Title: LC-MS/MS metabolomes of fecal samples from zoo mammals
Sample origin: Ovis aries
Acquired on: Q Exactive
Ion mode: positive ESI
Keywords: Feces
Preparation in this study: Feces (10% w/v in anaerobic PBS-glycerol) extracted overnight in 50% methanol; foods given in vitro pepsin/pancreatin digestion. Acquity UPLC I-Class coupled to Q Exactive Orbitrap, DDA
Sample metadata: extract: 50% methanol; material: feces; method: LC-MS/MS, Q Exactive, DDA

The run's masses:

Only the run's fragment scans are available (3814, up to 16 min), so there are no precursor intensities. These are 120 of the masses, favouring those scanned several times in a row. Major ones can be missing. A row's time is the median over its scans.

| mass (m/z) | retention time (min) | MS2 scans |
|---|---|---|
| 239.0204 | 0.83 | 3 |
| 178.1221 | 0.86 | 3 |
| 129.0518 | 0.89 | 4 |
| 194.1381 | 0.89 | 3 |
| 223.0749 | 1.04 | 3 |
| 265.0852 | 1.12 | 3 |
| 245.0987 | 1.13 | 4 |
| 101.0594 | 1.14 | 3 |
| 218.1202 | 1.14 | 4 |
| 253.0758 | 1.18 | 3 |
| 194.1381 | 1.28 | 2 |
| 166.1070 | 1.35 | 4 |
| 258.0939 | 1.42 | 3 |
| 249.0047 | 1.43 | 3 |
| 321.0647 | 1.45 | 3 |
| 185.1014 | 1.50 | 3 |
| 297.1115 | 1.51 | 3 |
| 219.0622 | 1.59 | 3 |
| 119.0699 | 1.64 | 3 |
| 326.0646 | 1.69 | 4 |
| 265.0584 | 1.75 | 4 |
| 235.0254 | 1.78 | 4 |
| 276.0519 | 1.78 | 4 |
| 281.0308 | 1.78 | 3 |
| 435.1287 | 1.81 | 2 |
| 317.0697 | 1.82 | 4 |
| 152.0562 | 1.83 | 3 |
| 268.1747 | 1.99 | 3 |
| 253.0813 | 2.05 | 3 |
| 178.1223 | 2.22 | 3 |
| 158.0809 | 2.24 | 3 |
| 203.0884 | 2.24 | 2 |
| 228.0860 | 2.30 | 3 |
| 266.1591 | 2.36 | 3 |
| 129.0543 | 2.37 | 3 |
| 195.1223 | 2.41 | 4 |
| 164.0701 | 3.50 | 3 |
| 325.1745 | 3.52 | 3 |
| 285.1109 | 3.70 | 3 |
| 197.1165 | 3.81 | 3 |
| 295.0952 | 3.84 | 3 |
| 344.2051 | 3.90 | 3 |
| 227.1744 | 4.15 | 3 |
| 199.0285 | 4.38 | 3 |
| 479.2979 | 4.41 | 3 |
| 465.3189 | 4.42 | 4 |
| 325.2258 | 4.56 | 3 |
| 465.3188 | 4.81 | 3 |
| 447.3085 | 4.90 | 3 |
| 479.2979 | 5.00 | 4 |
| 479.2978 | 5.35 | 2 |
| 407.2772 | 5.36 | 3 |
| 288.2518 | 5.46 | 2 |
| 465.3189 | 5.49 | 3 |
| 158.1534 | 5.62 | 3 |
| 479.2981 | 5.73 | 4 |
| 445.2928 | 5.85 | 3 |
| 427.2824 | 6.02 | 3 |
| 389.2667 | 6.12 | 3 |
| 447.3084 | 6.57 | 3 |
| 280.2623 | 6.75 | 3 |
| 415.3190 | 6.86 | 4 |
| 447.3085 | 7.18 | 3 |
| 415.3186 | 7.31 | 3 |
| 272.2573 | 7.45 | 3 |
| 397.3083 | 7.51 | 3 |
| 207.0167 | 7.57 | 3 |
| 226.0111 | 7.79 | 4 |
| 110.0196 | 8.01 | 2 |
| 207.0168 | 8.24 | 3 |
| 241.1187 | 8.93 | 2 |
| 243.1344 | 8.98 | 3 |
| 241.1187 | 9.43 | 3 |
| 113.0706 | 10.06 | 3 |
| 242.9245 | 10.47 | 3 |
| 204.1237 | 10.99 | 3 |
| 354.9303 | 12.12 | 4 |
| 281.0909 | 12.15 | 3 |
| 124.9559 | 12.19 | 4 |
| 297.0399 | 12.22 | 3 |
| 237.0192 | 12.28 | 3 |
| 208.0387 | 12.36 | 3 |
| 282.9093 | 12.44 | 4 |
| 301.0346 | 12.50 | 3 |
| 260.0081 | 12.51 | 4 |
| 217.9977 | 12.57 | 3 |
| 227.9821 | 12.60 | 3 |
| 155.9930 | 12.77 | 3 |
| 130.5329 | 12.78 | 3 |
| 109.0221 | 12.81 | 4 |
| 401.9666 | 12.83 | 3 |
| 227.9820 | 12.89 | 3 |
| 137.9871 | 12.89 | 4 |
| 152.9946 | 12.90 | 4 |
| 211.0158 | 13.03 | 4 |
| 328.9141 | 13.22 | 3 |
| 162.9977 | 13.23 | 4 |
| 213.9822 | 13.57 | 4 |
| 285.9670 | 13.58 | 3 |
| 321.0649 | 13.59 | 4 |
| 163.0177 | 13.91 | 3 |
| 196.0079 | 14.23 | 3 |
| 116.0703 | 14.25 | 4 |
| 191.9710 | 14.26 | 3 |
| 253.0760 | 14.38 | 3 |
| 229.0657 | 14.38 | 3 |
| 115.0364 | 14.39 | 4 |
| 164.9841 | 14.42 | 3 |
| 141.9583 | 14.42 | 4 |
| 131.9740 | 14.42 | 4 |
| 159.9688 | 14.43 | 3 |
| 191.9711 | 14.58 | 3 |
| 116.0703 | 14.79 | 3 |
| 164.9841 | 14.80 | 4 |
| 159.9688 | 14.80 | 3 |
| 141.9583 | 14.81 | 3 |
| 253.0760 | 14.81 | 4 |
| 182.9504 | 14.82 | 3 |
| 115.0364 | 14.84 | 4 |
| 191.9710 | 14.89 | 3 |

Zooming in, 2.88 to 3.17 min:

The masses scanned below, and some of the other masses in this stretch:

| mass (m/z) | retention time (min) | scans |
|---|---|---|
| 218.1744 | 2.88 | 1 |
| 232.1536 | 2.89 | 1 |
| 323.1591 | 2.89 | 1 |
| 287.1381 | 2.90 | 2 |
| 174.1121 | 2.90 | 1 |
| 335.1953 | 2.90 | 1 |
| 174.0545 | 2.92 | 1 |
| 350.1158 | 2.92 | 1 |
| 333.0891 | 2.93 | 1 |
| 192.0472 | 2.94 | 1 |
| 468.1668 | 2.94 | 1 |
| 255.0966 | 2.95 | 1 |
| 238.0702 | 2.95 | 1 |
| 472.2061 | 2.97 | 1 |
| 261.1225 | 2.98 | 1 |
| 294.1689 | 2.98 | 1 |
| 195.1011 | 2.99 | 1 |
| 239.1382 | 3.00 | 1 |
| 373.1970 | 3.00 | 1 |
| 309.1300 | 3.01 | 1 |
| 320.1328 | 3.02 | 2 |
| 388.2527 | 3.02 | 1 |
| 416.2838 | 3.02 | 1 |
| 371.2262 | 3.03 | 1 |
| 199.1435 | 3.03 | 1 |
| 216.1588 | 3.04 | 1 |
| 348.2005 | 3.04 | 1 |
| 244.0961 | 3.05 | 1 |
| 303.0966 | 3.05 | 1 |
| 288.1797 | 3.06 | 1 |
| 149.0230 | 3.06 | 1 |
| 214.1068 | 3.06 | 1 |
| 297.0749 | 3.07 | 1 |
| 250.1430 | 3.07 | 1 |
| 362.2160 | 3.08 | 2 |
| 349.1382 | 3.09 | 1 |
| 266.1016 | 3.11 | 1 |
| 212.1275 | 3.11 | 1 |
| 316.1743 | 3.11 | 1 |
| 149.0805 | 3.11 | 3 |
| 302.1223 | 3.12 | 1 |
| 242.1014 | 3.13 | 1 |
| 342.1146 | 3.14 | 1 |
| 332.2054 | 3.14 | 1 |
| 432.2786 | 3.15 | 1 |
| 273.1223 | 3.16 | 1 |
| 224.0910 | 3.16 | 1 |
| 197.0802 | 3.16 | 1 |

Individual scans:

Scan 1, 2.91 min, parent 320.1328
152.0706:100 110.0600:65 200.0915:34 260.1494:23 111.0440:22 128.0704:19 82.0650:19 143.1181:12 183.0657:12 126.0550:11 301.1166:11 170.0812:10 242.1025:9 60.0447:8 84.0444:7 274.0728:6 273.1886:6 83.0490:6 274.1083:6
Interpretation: Composition C13H22NO8+; not identified further.
Assigned peaks:
  301.1166 C13H19NO7+•
  242.1025 C11H16NO5+
  200.0915 C9H14NO4+
  183.0657 C9H11O4+
  170.0812 C8H12NO3+
  152.0706 C8H10NO2+
  128.0704 C6H10NO2+
  126.0550 C6H8NO2+
  111.0440 C6H7O2+
  110.0600 C6H8NO+
  84.0444 C4H6NO+
  83.0490 C5H7O+
  82.0650 C5H8N+
  60.0447 C2H6NO+

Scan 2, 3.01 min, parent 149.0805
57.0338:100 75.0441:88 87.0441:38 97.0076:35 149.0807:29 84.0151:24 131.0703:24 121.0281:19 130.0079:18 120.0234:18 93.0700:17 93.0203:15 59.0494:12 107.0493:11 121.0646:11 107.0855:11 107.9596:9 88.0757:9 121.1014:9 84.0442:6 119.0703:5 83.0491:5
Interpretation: Composition C6H13O4+; not identified further.
Assigned peaks:
  149.0807 precursor
  131.0703 C6H11O3+
  119.0703 C5H11O3+
  87.0441 C4H7O2+
  83.0491 C5H7O+
  75.0441 C3H7O2+
  59.0494 C3H7O+
  57.0338 C3H5O+

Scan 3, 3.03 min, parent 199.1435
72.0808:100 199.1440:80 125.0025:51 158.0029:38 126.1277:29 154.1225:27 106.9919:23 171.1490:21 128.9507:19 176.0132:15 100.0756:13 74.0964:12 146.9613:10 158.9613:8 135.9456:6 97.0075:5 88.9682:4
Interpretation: Tentative composition C10H19N2O2+.
Chance of each structure:
  3,6-Diisopropylpiperazine-2,5-dione, CC(C)C1NC(=O)C(C(C)C)NC1=O as [M+H]+, p=0.35
  Valylvaline, CC(C)C(N)C(=O)NC(C(=O)O)C(C)C as [M+H-H2O]+, p=0.04
  3-ethyl-3-methyl-6-propan-2-ylpiperazine-2,5-dione, CCC1(C)NC(=O)C(C(C)C)NC1=O as [M+H]+, p=0.04
  other, p=0.57
Assigned peaks:
  199.1440 precursor
  171.1490 C9H19N2O+
  154.1225 C9H16NO+
  126.1277 C8H16N+
  100.0756 C5H10NO+
  74.0964 C4H12N+
  72.0808 C4H10N+

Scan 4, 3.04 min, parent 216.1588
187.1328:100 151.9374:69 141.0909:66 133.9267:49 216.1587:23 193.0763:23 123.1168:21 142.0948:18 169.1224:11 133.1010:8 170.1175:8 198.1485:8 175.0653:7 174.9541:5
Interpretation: Tentative composition C11H22NO3+.
Assigned peaks:
  216.1587 precursor
  198.1485 C11H20NO2+
  187.1328 C10H19O3+
  170.1175 C9H16NO2+
  169.1224 C10H17O2+
  141.0909 C8H13O2+
  133.1010 C10H13+
  123.1168 C9H15+

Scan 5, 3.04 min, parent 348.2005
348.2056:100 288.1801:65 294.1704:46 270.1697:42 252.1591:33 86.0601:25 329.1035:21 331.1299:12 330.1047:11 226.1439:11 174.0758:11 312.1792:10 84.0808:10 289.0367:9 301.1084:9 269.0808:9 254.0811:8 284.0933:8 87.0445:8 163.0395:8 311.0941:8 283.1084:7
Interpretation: Formula candidates: C16H30NO7+ 0.48. Losses from the precursor: 3 H2O to 294.1704, C2H4O2 to 288.1801. Low-mass fragments fit 87.0445 C4H7O2+, 86.0601 C4H8NO+, 84.0808 C5H10N+. Commonly read as 84.0808 (lysine or pipecolate immonium), though other structures fit.

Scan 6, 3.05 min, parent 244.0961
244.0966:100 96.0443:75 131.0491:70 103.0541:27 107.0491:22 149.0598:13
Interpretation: Composition C14H14NO3+; not identified further. Likely class: Phenylpropanoic acids.
Assigned peaks:
  244.0966 precursor
  149.0598 C9H9O2+
  131.0491 C9H7O+
  107.0491 C7H7O+
  103.0541 C8H7+
  96.0443 C5H6NO+

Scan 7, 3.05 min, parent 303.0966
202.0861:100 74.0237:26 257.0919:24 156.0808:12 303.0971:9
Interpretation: Tentative composition C15H15N2O5+.
Assigned peaks:
  303.0971 precursor
  257.0919 C14H13N2O3+
  202.0861 C12H12NO2+
  156.0808 C11H10N+
  74.0237 C2H4NO2+

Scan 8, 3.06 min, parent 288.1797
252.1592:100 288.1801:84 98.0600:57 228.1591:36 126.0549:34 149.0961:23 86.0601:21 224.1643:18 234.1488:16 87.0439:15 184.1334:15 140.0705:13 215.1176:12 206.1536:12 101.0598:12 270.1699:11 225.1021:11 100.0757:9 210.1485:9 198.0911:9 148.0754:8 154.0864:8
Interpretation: Composition C14H26NO5+; not identified further.
Assigned peaks:
  288.1801 precursor
  270.1699 C14H24NO4+
  252.1592 C14H22NO3+
  234.1488 C14H20NO2+
  228.1591 C12H22NO3+
  224.1643 C13H22NO2+
  210.1485 C12H20NO2+
  206.1536 C13H20NO+
  184.1334 C10H18NO2+
  154.0864 C8H12NO2+
  149.0961 C10H13O+
  148.0754 C9H10NO+
  140.0705 C7H10NO2+
  126.0549 C6H8NO2+
  101.0598 C5H9O2+
  100.0757 C5H10NO+
  98.0600 C5H8NO+
  87.0439 C4H7O2+
  86.0601 C4H8NO+

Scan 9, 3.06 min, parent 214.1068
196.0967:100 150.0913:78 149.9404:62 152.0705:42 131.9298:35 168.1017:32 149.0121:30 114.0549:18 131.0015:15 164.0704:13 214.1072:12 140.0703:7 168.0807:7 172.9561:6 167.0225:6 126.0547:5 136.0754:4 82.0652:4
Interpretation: Ion C10H16NO4+, likely [M+H]+ of C10H15NO4; structure open.
Assigned peaks:
  214.1072 precursor
  196.0967 C10H14NO3+
  168.1017 C9H14NO2+
  164.0704 C9H10NO2+
  152.0705 C8H10NO2+
  150.0913 C9H12NO+
  140.0703 C7H10NO2+
  136.0754 C8H10NO+
  126.0547 C6H8NO2+
  114.0549 C5H8NO2+
  82.0652 C5H8N+

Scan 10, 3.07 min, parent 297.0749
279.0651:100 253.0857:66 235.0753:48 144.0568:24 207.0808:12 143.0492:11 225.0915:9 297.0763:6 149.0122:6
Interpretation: Ion C17H13O5+, likely [M+H]+ of C17H12O5; structure open.
Assigned peaks:
  297.0763 precursor
  279.0651 C17H11O4+
  253.0857 C16H13O3+
  235.0753 C16H11O2+
  225.0915 C15H13O2+
  207.0808 C15H11O+
  144.0568 C10H8O+•
  143.0492 C10H7O+

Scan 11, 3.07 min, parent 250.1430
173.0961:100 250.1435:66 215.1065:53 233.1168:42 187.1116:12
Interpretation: Composition C14H20NO3+; not identified further.
Assigned peaks:
  250.1435 precursor
  233.1168 C14H17O3+
  215.1065 C14H15O2+
  187.1116 C13H15O+
  173.0961 C12H13O+

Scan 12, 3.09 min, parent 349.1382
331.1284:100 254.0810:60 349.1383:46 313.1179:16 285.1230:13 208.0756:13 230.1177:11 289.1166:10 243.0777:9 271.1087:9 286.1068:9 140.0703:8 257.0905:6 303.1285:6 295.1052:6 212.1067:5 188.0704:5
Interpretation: Ion C17H21N2O6+, likely [M+H]+ of C17H20N2O6; structure open.
Assigned peaks:
  349.1383 precursor
  331.1284 C17H19N2O5+
  313.1179 C17H17N2O4+
  286.1068 C16H16NO4+
  285.1230 C16H17N2O3+
  254.0810 C15H12NO3+
  230.1177 C14H16NO2+
  212.1067 C14H14NO+
  208.0756 C14H10NO+
  188.0704 C11H10NO2+
  140.0703 C7H10NO2+

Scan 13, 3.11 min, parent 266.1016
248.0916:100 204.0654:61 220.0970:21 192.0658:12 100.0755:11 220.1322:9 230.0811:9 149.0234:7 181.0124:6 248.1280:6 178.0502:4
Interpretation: Ion C13H16NO5+, likely [M+H]+ of C13H15NO5; structure open.
Chance of each structure for C13H15NO5 [M+H]+:
  Meyeroguilline A, O=C(O)CCCCN1Cc2c(O)cc(O)cc2C1=O, p=0.10
  other, p=0.90
Assigned peaks:
  248.0916 C13H14NO4+
  230.0811 C13H12NO3+
  220.0970 C12H14NO3+
  204.0654 C11H10NO3+
  192.0658 C10H10NO3+
  181.0124 C8H5O5+
  178.0502 C9H8NO3+
  149.0234 C8H5O3+
  100.0755 C5H10NO+

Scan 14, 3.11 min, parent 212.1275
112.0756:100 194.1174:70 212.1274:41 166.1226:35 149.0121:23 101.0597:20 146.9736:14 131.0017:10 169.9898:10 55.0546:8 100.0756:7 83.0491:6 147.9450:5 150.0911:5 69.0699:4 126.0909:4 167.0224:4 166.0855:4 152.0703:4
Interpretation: Composition C11H18NO3+; not identified further.
Assigned peaks:
  212.1274 precursor
  194.1174 C11H16NO2+
  166.1226 C10H16NO+
  166.0855 C9H12NO2+
  152.0703 C8H10NO2+
  150.0911 C9H12NO+
  126.0909 C7H12NO+
  112.0756 C6H10NO+
  101.0597 C5H9O2+
  100.0756 C5H10NO+
  83.0491 C5H7O+
  69.0699 C5H9+
  55.0546 C4H7+

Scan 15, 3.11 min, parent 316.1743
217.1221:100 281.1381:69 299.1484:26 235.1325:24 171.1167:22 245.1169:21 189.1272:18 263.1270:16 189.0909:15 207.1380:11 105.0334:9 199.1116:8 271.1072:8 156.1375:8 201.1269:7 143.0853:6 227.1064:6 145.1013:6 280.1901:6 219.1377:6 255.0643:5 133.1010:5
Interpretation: Composition C15H26NO6+; not identified further.
Assigned peaks:
  299.1484 C15H23O6+
  281.1381 C15H21O5+
  263.1270 C15H19O4+
  245.1169 C15H17O3+
  235.1325 C14H19O3+
  227.1064 C15H15O2+
  219.1377 C14H19O2+
  217.1221 C14H17O2+
  207.1380 C13H19O2+
  201.1269 C14H17O+
  199.1116 C14H15O+
  189.1272 C13H17O+
  189.0909 C12H13O2+
  171.1167 C13H15+
  156.1375 C9H18NO+
  145.1013 C11H13+
  143.0853 C11H11+
  133.1010 C10H13+
  105.0334 C7H5O+

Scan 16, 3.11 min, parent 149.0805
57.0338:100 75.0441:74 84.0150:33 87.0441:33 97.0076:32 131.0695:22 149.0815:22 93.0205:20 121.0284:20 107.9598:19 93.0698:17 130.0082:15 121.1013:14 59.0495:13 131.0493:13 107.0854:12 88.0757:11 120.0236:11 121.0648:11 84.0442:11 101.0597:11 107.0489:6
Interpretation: Composition C6H13O4+; not identified further.
Assigned peaks:
  149.0815 precursor
  131.0695 C6H11O3+
  101.0597 C5H9O2+
  87.0441 C4H7O2+
  75.0441 C3H7O2+
  59.0495 C3H7O+
  57.0338 C3H5O+

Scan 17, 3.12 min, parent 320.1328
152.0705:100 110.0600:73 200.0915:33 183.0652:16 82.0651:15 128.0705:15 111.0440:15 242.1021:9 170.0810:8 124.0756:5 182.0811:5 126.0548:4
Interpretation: Composition C13H22NO8+; not identified further. Likely class: Organooxygen compounds.
Assigned peaks:
  242.1021 C11H16NO5+
  200.0915 C9H14NO4+
  183.0652 C9H11O4+
  182.0811 C9H12NO3+
  170.0810 C8H12NO3+
  152.0705 C8H10NO2+
  128.0705 C6H10NO2+
  126.0548 C6H8NO2+
  124.0756 C7H10NO+
  111.0440 C6H7O2+
  110.0600 C6H8NO+
  82.0651 C5H8N+

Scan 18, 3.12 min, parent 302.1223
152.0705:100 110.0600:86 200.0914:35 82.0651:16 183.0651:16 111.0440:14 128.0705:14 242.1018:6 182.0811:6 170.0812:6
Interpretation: Composition C13H20NO7+; not identified further.
Assigned peaks:
  242.1018 C11H16NO5+
  200.0914 C9H14NO4+
  183.0651 C9H11O4+
  182.0811 C9H12NO3+
  170.0812 C8H12NO3+
  152.0705 C8H10NO2+
  128.0705 C6H10NO2+
  111.0440 C6H7O2+
  110.0600 C6H8NO+
  82.0651 C5H8N+

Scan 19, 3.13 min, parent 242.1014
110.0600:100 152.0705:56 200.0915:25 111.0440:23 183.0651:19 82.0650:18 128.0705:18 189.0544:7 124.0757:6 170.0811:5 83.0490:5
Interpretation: Composition C11H16NO5+; not identified further.
Assigned peaks:
  200.0915 C9H14NO4+
  189.0544 C11H9O3+
  183.0651 C9H11O4+
  170.0811 C8H12NO3+
  152.0705 C8H10NO2+
  128.0705 C6H10NO2+
  124.0757 C7H10NO+
  111.0440 C6H7O2+
  110.0600 C6H8NO+
  83.0490 C5H7O+
  82.0650 C5H8N+

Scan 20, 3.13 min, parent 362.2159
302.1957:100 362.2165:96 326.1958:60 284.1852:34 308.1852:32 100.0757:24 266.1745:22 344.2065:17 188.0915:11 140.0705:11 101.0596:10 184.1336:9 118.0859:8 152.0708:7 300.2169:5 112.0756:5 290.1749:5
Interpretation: Ion C17H32NO7+, likely [M+H]+ of C17H31NO7; structure open.
Assigned peaks:
  362.2165 precursor
  344.2065 C17H30NO6+
  326.1958 C17H28NO5+
  308.1852 C17H26NO4+
  302.1957 C15H28NO5+
  300.2169 C16H30NO4+
  290.1749 C17H24NO3+
  284.1852 C15H26NO4+
  266.1745 C15H24NO3+
  188.0915 C8H14NO4+
  184.1336 C10H18NO2+
  152.0708 C8H10NO2+
  140.0705 C7H10NO2+
  118.0859 C5H12NO2+
  112.0756 C6H10NO+
  101.0596 C5H9O2+
  100.0757 C5H10NO+

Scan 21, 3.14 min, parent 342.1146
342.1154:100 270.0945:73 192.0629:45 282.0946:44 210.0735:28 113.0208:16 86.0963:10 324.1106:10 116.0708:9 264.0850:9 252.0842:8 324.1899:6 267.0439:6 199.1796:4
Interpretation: Tentative composition C13H21NNaO8+.
Assigned peaks:
  342.1154 precursor
  282.0946 C11H17NNaO6+
  270.0945 C10H17NNaO6+
  264.0850 C11H15NNaO5+
  252.0842 C10H15NNaO5+
  210.0735 C8H13NNaO4+
  192.0629 C8H11NNaO3+
  116.0708 C5H10NO2+
  113.0208 C3H6NaO3+
  86.0963 C5H12N+

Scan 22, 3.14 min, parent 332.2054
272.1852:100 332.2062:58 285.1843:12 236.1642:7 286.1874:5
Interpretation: Ion C16H30NO6+, likely [M+H]+ of C16H29NO6; structure open.
Assigned peaks:
  332.2062 precursor
  272.1852 C14H26NO4+
  236.1642 C14H22NO2+

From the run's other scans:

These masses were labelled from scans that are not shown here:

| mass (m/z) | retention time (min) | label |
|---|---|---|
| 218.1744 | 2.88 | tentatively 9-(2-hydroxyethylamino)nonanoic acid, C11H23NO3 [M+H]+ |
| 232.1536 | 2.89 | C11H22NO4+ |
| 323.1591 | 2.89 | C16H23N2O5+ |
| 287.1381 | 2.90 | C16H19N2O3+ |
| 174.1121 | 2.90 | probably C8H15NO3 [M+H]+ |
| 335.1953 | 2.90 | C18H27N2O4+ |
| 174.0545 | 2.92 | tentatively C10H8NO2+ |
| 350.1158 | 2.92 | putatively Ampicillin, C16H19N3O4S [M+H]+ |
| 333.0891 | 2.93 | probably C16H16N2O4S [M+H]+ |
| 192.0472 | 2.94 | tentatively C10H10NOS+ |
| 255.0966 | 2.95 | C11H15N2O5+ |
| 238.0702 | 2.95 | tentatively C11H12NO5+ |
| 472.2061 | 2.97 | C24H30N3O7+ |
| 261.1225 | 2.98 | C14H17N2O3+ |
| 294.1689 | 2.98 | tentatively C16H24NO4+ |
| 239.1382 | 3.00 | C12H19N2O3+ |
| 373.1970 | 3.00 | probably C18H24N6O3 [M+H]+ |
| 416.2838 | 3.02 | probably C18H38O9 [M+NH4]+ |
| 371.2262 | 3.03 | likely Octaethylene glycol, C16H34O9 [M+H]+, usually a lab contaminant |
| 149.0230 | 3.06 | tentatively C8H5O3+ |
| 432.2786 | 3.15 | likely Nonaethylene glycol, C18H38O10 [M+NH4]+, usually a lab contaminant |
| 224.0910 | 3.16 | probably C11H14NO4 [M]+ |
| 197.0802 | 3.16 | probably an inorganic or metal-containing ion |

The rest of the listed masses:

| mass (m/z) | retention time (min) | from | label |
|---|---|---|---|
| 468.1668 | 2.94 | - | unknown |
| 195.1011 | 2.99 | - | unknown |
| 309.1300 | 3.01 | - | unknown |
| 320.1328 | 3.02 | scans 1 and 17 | C13H22NO8+ |
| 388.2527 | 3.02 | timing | probably [M+NH4]+ of the molecule that gives 371.2262 (likely Octaethylene glycol), usually a lab contaminant |
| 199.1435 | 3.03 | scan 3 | tentatively C10H19N2O2+ |
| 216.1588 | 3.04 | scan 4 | tentatively C11H22NO3+ |
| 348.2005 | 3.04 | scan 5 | unknown |
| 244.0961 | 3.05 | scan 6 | C14H14NO3+ |
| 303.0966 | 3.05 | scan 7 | tentatively C15H15N2O5+ |
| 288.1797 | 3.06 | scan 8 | C14H26NO5+ |
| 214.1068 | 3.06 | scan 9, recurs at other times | probably C10H15NO4 [M+H]+ (perhaps background, or a peak's tail) |
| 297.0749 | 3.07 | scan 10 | probably C17H12O5 [M+H]+ |
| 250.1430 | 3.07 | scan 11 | C14H20NO3+ |
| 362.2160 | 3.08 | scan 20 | probably C17H31NO7 [M+H]+ |
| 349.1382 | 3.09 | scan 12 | probably C17H20N2O6 [M+H]+ |
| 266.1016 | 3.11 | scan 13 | probably C13H15NO5 [M+H]+ |
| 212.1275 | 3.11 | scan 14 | C11H18NO3+ |
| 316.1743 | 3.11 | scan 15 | C15H26NO6+ |
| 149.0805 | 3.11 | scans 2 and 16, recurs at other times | C6H13O4+ (perhaps background, or a peak's tail) |
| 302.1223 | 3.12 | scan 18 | C13H20NO7+ |
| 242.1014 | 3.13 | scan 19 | C11H16NO5+ |
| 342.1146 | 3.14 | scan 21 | tentatively C13H21NNaO8+ |
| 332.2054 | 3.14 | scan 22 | probably C16H29NO6 [M+H]+ |
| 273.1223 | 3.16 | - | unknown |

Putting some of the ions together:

- At 3.03 min, 2 masses probably come from one molecule, likely Octaethylene glycol (C16H34O9), usually a lab contaminant: 371.2262 [M+H]+ and 388.2527 [M+NH4]+.